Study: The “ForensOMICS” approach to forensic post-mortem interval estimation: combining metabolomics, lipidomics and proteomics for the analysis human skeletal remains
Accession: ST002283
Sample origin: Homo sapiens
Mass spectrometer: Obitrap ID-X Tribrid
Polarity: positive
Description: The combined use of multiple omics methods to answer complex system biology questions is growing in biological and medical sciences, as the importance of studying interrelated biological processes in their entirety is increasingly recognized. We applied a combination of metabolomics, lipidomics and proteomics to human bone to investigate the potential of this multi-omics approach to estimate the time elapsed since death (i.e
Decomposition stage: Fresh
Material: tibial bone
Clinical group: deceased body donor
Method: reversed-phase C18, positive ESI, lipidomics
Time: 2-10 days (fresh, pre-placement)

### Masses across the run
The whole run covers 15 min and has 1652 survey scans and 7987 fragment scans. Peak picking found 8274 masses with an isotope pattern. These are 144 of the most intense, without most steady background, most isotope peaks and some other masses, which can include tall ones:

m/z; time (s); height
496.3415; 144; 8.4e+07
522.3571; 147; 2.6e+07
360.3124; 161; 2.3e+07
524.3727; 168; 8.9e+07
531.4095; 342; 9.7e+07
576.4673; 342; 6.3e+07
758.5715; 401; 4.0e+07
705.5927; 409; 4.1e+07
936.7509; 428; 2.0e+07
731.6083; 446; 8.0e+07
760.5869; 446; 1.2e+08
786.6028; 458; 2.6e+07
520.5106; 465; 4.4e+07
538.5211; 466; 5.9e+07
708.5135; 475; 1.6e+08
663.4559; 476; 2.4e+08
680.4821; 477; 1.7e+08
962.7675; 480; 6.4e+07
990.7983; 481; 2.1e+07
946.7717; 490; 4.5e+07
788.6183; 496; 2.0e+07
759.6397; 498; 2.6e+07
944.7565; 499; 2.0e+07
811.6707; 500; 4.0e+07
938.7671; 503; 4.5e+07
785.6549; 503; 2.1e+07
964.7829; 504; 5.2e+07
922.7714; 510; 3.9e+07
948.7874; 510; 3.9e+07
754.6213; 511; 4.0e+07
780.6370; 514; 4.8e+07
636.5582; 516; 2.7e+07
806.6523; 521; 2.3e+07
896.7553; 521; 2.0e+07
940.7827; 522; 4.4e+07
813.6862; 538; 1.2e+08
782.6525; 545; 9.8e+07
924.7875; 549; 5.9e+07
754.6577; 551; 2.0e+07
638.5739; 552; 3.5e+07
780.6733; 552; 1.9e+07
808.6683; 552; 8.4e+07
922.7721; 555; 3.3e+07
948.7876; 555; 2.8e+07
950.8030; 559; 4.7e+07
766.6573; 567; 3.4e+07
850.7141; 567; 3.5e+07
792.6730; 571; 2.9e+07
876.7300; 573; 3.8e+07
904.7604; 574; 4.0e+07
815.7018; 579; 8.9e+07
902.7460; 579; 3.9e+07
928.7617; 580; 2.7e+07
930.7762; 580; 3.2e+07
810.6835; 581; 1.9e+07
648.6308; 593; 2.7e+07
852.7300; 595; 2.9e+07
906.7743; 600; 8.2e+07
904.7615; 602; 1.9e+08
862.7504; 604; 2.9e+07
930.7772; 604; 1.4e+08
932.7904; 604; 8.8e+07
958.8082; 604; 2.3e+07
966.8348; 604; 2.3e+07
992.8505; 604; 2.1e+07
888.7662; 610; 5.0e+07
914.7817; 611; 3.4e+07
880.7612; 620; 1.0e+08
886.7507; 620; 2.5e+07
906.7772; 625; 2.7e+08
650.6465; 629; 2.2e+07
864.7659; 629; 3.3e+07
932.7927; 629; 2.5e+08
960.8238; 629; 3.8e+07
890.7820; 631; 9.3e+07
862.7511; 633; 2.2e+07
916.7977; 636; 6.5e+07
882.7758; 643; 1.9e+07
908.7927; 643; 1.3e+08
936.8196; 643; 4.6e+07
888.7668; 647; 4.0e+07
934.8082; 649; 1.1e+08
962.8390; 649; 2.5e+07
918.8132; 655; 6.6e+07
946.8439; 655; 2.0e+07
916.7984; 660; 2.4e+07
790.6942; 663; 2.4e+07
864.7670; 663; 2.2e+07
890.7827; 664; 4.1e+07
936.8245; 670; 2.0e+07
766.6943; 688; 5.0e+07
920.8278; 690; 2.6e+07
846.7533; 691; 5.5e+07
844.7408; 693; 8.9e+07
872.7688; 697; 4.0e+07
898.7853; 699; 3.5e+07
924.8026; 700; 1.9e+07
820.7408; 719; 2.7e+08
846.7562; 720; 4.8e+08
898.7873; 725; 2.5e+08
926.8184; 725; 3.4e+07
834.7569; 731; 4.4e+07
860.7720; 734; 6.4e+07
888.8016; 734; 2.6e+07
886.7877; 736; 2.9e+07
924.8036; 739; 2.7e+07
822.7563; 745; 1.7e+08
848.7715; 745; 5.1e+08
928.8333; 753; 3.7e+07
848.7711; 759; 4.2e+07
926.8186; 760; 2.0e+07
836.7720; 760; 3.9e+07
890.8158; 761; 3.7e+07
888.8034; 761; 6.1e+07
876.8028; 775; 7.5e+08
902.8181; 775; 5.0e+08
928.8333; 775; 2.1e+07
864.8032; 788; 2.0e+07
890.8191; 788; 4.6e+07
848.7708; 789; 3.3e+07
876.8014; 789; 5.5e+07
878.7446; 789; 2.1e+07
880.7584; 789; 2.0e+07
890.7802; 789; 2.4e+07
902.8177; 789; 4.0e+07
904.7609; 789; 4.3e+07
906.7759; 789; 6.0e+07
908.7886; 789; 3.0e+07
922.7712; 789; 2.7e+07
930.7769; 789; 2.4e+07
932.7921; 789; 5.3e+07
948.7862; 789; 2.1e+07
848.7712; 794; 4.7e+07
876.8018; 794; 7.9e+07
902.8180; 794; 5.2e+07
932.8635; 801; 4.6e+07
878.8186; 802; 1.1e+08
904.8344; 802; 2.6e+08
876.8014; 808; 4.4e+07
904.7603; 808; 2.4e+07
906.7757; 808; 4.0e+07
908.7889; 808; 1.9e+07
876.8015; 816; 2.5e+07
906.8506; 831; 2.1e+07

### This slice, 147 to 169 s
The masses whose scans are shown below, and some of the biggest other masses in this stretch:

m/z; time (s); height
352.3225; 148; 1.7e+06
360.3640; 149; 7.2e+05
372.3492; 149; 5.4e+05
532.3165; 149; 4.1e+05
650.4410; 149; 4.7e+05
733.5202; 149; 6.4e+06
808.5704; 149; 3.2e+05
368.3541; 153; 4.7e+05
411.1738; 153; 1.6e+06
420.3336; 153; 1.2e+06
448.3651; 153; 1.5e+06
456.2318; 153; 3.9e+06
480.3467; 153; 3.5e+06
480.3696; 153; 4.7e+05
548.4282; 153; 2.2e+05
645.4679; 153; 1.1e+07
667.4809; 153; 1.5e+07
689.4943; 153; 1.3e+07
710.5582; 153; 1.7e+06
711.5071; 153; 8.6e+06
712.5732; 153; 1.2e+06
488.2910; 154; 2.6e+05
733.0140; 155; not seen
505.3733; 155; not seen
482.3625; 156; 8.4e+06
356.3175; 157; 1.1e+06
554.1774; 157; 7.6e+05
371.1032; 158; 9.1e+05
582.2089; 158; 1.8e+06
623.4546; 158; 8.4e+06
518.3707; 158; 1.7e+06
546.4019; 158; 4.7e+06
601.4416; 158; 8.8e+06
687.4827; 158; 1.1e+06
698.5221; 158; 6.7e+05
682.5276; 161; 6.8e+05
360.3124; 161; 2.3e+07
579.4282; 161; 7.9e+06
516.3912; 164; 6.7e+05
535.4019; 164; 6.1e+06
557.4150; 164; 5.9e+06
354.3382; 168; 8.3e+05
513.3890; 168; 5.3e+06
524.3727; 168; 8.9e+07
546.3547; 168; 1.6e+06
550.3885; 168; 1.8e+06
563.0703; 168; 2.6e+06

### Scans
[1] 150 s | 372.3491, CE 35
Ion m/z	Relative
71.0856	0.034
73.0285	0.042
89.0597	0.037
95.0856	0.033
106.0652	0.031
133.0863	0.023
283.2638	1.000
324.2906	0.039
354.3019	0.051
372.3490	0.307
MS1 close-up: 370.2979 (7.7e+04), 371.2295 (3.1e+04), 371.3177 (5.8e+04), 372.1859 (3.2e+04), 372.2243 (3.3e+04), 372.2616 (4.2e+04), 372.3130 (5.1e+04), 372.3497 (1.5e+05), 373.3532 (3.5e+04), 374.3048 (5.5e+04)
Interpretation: [M]+ of C22H46NO3; probably 2-hexadecanoyloxyethyl-(2-hydroxyethyl)-dimethylazanium, CCCCCCCCCCCCCCCC(=O)OCC[N+](C)(C)CCO or a near isomer. The spectrum may be mixed.
Peak formulas, by exact mass: 372.3490 C22H46NO3+ (precursor); 283.2638 C18H35O2+; 73.0285 C3H5O2+

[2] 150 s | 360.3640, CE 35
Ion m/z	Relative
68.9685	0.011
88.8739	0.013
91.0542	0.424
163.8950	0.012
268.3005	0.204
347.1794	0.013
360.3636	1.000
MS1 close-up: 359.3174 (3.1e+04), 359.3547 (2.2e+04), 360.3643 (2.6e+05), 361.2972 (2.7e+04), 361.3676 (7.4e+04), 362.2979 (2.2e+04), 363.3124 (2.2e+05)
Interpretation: Tentatively Cetalkonium, CCCCCCCCCCCCCCCC[N+](C)(C)Cc1ccccc1 or a related isomer (C25H46N, [M]+). Likely class: Benzene and substituted derivatives.
Peak formulas, by exact mass: 360.3636 C25H46N+ (precursor); 268.3005 C18H38N+; 91.0542 C7H7+

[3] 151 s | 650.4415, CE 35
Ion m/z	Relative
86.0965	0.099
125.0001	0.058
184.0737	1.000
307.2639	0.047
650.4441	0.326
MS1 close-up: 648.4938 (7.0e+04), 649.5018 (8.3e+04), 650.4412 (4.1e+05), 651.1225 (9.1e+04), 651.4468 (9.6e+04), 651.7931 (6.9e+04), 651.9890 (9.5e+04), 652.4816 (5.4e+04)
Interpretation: A weak lead: PC 25:1;O, C33H65NO9P, [M]+.
Peak formulas, by exact mass: 650.4441 C33H65NO9P+ (precursor); 307.2639 C20H35O2+; 184.0737 C5H15NO4P+; 125.0001 C2H6O4P+; 86.0965 C5H12N+

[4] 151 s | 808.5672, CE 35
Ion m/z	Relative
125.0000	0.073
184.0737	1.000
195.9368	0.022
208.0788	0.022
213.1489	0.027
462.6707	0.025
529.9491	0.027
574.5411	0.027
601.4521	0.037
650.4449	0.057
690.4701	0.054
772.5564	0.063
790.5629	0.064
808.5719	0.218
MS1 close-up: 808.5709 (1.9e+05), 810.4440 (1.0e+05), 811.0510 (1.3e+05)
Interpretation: C42H83NO11P+; most likely C42H82NO11P as [M+H]+. No structure assigned. Likely class: Glycerophospholipids.
Candidates for C42H82NO11P [M+H]+, with the chance of each: 0.44 CCCCCCCCCCCCCCCC(=O)OCC(COP(=O)([O-])OCC[N+](C)(C)C)OC(=O)CCCCCCCC1OOC(CCCCCCCC)O1; 0.56 none of these
Peak formulas, by exact mass: 808.5719 C42H83NO11P+ (precursor); 790.5629 C42H81NO10P+; 690.4701 C36H69NO9P+; 184.0737 C5H15NO4P+; 125.0000 C2H6O4P+

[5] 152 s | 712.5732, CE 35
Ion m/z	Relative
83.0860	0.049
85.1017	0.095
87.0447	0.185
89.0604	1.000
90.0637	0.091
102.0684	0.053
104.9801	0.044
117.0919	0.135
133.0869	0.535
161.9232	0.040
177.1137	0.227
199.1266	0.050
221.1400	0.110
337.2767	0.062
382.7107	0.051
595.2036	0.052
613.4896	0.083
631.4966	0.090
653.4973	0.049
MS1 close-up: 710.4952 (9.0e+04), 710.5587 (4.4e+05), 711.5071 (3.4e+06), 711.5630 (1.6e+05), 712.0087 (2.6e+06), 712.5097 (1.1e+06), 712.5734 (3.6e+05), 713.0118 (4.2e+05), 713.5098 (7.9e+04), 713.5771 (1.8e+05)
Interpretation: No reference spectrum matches. Formula: undetermined. Fragments with one fitting formula: 89.0604 C4H9O2+, 87.0447 C4H7O2+, 85.1017 C6H13+. Commonly read as 89.0604 (polyethylene glycol unit), though other structures fit. The spectrum may be mixed.

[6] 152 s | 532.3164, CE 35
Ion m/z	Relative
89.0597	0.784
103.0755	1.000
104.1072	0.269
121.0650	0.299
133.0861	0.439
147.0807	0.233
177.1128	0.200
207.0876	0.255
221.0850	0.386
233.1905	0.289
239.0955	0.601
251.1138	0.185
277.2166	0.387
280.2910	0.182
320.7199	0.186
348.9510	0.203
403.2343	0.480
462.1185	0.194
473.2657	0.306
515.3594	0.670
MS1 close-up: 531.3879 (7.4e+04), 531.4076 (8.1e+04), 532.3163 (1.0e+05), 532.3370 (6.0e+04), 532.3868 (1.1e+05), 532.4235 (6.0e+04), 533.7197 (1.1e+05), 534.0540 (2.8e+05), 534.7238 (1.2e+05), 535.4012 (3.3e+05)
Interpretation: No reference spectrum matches. Formula: undetermined. Fragments with one fitting formula: 133.0861 C6H13O3+, 121.0650 C8H9O+, 104.1072 C5H14NO+, 103.0755 C5H11O2+, 89.0597 C4H9O2+. Commonly read as 133.0861 (polyethylene glycol unit), 104.1072 (choline), 89.0597 (polyethylene glycol unit), though other structures fit. The spectrum may be mixed.

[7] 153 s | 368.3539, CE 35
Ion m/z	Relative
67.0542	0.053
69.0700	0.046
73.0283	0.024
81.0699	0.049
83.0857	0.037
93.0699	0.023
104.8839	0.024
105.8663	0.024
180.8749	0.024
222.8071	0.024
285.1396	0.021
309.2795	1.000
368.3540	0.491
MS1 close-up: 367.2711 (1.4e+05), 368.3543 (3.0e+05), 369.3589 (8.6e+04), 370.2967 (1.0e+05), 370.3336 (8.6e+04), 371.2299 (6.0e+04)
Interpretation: A weak lead: FA 18:1 ester of choline, C23H46NO2, [M]+.
Peak formulas, by exact mass: 368.3540 C23H46NO2+ (precursor); 309.2795 C20H37O2+; 81.0699 C6H9+; 69.0700 C5H9+; 67.0542 C5H7+

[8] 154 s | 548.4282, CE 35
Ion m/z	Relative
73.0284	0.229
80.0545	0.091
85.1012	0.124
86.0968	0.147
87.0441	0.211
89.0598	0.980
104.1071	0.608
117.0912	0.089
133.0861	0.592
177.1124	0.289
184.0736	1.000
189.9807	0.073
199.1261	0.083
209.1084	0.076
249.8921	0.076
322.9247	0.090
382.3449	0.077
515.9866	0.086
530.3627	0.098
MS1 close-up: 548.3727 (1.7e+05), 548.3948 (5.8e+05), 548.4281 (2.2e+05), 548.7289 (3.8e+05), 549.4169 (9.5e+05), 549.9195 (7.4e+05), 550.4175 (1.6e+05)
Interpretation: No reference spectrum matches. Formula: undetermined. Fragments with one fitting formula: 133.0861 C6H13O3+, 117.0912 C6H13O2+, 104.1071 C5H14NO+, 89.0598 C4H9O2+, 87.0441 C4H7O2+, 86.0968 C5H12N+, 85.1012 C6H13+, 73.0284 C3H5O2+. Commonly read as 133.0861 (polyethylene glycol unit), 104.1071 (choline), 89.0598 (polyethylene glycol unit), though other structures fit. The spectrum may be mixed.

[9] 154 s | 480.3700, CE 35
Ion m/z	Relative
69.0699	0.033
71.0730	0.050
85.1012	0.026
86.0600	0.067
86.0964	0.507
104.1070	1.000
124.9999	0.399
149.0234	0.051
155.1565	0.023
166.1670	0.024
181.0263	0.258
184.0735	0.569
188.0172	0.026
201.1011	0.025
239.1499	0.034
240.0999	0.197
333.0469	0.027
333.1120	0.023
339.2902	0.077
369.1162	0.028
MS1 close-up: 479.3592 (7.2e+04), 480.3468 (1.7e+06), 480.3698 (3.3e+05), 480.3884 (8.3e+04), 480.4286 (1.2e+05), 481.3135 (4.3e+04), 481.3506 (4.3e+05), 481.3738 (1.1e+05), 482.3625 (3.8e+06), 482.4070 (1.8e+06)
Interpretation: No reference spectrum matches. Formula: undetermined. Fragments with one fitting formula: 104.1070 C5H14NO+, 86.0964 C5H12N+, 86.0600 C4H8NO+. Commonly read as 104.1070 (choline), though other structures fit. The spectrum may be mixed.

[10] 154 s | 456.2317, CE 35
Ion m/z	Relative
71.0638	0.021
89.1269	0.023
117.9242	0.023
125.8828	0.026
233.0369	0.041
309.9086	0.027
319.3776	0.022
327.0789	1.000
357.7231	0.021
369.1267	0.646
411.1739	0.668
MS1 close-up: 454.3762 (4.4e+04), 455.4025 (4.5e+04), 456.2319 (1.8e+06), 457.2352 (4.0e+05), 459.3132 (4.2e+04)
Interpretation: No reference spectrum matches. Candidate ion formulas, none certain: C26H35NO4P+ 0.16. Neutral losses: C2H7N to 411.1739.

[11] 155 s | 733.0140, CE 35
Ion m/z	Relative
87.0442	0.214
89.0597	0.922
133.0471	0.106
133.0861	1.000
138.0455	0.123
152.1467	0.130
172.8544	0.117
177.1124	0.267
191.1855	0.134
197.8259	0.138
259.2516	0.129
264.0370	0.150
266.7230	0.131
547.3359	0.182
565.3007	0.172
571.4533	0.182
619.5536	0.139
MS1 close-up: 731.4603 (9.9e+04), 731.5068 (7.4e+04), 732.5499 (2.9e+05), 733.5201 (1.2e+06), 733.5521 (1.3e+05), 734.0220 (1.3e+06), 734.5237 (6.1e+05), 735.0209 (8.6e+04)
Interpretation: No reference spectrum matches. Formula: undetermined. Fragments with one fitting formula: 133.0861 C6H13O3+, 89.0597 C4H9O2+, 87.0442 C4H7O2+. Commonly read as 133.0861 (polyethylene glycol unit), 89.0597 (polyethylene glycol unit), though other structures fit.

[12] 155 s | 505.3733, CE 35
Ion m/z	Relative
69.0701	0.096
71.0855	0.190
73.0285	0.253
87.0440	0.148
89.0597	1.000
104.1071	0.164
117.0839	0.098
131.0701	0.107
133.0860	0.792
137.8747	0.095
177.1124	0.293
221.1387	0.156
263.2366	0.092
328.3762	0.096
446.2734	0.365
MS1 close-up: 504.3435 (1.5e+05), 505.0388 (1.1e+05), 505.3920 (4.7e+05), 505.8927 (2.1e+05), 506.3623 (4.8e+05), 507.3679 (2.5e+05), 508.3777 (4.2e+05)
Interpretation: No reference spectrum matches. Formula: undetermined. Fragments with one fitting formula: 133.0860 C6H13O3+, 131.0701 C6H11O3+, 104.1071 C5H14NO+, 89.0597 C4H9O2+, 87.0440 C4H7O2+, 73.0285 C3H5O2+, 71.0855 C5H11+, 69.0701 C5H9+. Commonly read as 133.0860 (polyethylene glycol unit), 104.1071 (choline), 89.0597 (polyethylene glycol unit), though other structures fit.

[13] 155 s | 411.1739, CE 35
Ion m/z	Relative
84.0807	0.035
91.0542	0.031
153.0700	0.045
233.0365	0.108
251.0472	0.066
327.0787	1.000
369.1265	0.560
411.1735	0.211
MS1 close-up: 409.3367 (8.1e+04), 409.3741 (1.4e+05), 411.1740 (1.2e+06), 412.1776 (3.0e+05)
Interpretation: Bis(2-isopropylphenyl) phenyl phosphate, C24H27O4P, [M+H]+, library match (level 2). SMILES CC(C)c1ccccc1OP(=O)(Oc1ccccc1)Oc1ccccc1C(C)C.
Peak formulas, by exact mass: 411.1735 C24H28O4P+ (precursor); 369.1265 C21H22O4P+; 327.0787 C18H16O4P+; 251.0472 C12H12O4P+; 233.0365 C12H10O3P+; 153.0700 C12H9+; 91.0542 C7H7+ benzyl/tropylium

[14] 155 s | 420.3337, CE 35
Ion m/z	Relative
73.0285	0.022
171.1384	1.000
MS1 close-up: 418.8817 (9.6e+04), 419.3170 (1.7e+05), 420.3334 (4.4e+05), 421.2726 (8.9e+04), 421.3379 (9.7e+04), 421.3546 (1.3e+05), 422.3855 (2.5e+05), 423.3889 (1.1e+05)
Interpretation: Tentatively Triethylene glycol bis(2-ethylhexanoate), CCCCC(CC)C(=O)OCCOCCOCCOC(=O)C(CC)CCCC (C22H42O6, [M+NH4]+).
Candidates for C22H42O6 [M+NH4]+, with the chance of each: 0.60 Triethylene glycol bis(2-ethylhexanoate), CCCCC(CC)C(=O)OCCOCCOCCOC(=O)C(CC)CCCC; 0.40 none of these
Peak formulas, by exact mass: 171.1384 C10H19O2+

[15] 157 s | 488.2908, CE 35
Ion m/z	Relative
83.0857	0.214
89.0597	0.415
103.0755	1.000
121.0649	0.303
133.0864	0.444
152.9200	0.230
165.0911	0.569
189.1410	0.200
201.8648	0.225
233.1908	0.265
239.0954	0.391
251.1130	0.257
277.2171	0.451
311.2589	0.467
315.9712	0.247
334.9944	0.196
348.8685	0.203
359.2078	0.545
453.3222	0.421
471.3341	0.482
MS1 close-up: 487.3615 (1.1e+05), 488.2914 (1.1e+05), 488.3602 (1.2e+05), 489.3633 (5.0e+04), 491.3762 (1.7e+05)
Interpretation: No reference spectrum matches. Candidate ion formulas, none certain: C21H48NO7P2+ 0.08. Fragments with one fitting formula: 133.0864 C6H13O3+, 121.0649 C8H9O+, 103.0755 C5H11O2+, 89.0597 C4H9O2+, 83.0857 C6H11+. Commonly read as 133.0864 (polyethylene glycol unit), 89.0597 (polyethylene glycol unit), though other structures fit. The spectrum may be mixed.

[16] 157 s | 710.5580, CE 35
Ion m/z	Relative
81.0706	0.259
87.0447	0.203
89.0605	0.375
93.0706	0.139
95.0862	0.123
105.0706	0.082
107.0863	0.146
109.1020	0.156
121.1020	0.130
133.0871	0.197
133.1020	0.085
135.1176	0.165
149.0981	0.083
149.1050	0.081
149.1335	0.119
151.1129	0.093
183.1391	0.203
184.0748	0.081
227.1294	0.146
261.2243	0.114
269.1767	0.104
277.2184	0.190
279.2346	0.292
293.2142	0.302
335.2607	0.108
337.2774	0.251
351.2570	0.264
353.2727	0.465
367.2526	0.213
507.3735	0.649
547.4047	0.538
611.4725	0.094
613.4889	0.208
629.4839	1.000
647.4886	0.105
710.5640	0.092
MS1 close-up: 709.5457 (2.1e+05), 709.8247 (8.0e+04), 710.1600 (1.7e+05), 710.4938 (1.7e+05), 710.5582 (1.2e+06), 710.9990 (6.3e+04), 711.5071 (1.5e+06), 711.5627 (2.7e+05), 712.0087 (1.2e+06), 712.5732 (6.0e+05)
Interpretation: Tentative composition C41H76NO8+. This scan alone may not settle the call.
Peak formulas, by exact mass: 710.5640 C41H76NO8+ (precursor); 647.4886 C39H67O7+; 353.2727 C24H35NO+•; 351.2570 C24H33NO+•; 337.2774 C24H35N+•; 335.2607 C24H33N+•; 293.2142 C21H27N+•; 269.1767 C18H23NO+•; 149.1335 C11H17+; 133.1020 C10H13+; 109.1020 C8H13+; 107.0863 C8H11+; 105.0706 C8H9+; 95.0862 C7H11+; 93.0706 C7H9+; 87.0447 C4H7O2+; 81.0706 C6H9+

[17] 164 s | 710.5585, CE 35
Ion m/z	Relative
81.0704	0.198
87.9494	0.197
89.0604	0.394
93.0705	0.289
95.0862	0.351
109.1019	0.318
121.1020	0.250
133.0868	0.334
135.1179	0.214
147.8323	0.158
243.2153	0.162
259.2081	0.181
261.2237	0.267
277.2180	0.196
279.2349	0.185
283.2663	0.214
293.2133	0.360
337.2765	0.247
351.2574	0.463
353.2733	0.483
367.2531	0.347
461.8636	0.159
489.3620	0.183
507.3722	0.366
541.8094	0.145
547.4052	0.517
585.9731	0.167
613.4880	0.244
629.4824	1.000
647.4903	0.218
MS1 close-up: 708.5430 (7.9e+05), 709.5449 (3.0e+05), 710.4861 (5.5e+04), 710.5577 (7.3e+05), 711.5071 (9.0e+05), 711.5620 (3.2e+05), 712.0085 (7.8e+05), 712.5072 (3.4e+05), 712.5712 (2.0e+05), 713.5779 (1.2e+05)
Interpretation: Tentative composition C41H76NO8+. This scan alone may not settle the call.

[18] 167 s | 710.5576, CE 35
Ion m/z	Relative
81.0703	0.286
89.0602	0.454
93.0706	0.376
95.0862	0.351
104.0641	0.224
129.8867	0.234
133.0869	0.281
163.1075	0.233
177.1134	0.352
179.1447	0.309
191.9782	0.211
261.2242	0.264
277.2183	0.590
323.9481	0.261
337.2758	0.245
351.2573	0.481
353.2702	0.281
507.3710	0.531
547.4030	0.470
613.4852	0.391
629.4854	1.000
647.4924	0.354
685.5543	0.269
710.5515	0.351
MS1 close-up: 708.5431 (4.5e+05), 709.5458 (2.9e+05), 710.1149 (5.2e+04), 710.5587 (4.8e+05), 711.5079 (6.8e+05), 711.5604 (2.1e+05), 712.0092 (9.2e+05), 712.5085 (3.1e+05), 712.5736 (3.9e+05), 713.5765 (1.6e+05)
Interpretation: Tentative composition C41H76NO8+. This scan alone may not settle the call.
Peak formulas, by exact mass: 710.5515 C41H76NO8+ (precursor); 613.4852 C39H65O5+; 353.2702 C21H37O4+; 351.2573 C24H33NO+•; 337.2758 C24H35N+•; 191.9782 C4H2NO8+; 95.0862 C7H11+; 93.0706 C7H9+; 81.0703 C6H9+

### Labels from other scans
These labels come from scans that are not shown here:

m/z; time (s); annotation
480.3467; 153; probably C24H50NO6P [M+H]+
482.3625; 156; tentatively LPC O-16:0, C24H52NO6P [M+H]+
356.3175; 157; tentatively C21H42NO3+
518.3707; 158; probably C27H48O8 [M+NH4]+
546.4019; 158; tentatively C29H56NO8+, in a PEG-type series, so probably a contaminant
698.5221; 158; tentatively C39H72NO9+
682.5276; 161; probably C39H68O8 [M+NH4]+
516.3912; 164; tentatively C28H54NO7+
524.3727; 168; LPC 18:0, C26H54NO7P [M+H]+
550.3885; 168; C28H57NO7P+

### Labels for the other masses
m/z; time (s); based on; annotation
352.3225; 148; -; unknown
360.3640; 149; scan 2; tentatively Cetalkonium or an isomer, C25H46N [M]+, usually a lab contaminant
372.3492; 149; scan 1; likely 2-hexadecanoyloxyethyl-(2-hydroxyethyl)-dimethylazanium or an isomer, C22H46NO3 [M]+ (the spectrum may be mixed)
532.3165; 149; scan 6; unknown
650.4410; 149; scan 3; tentatively PC 25:1;O, C33H65NO9P [M]+
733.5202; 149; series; likely an ethoxylated polymer, one of a series 44.026 Da apart in neutral mass
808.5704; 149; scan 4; probably C42H82NO11P [M+H]+
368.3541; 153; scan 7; tentatively FA 18:1 ester of choline, C23H46NO2 [M]+
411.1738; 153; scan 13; putatively Bis(2-isopropylphenyl) phenyl phosphate, C24H27O4P [M+H]+, usually a lab contaminant
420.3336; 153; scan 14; tentatively Triethylene glycol bis(2-ethylhexanoate), C22H42O6 [M+NH4]+, usually a lab contaminant
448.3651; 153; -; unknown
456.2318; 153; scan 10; unknown
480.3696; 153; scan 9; unknown
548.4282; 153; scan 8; unknown
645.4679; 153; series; likely an ethoxylated polymer, one of a series 44.026 Da apart in neutral mass
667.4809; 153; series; likely an ethoxylated polymer, one of a series 44.026 Da apart in neutral mass
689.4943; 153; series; likely an ethoxylated polymer, one of a series 44.026 Da apart in neutral mass
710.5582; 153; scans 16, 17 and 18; tentatively C41H76NO8+
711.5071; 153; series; likely an ethoxylated polymer, one of a series 44.026 Da apart in neutral mass
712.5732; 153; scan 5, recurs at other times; unknown (perhaps background, or a peak's tail)
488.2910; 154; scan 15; unknown
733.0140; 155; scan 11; unknown
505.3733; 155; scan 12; unknown
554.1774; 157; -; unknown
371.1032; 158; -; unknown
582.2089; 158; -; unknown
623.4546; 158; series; likely an ethoxylated polymer, one of a series 44.026 Da apart in neutral mass
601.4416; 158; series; likely an ethoxylated polymer, one of a series 44.026 Da apart in neutral mass
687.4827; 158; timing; probably [M+Na]+ of the molecule that gives 682.5276 (C39H68O8)
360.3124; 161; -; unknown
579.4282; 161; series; likely an ethoxylated polymer, one of a series 44.026 Da apart in neutral mass
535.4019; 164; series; likely an ethoxylated polymer, one of a series 44.026 Da apart in neutral mass
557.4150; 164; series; likely an ethoxylated polymer, one of a series 44.026 Da apart in neutral mass
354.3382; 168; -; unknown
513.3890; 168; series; likely an ethoxylated polymer, one of a series 44.026 Da apart in neutral mass
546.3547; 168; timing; probably [M+Na]+ of the molecule that gives 524.3727 (LPC 18:0)
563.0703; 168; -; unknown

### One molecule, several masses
- At 161 s, 2 masses probably come from one molecule, C39H68O8: 682.5276 [M+NH4]+ and 687.4827 [M+Na]+.
- At 168 s, 2 masses probably come from one molecule, LPC 18:0 (C26H54NO7P): 524.3727 [M+H]+ and 546.3547 [M+Na]+.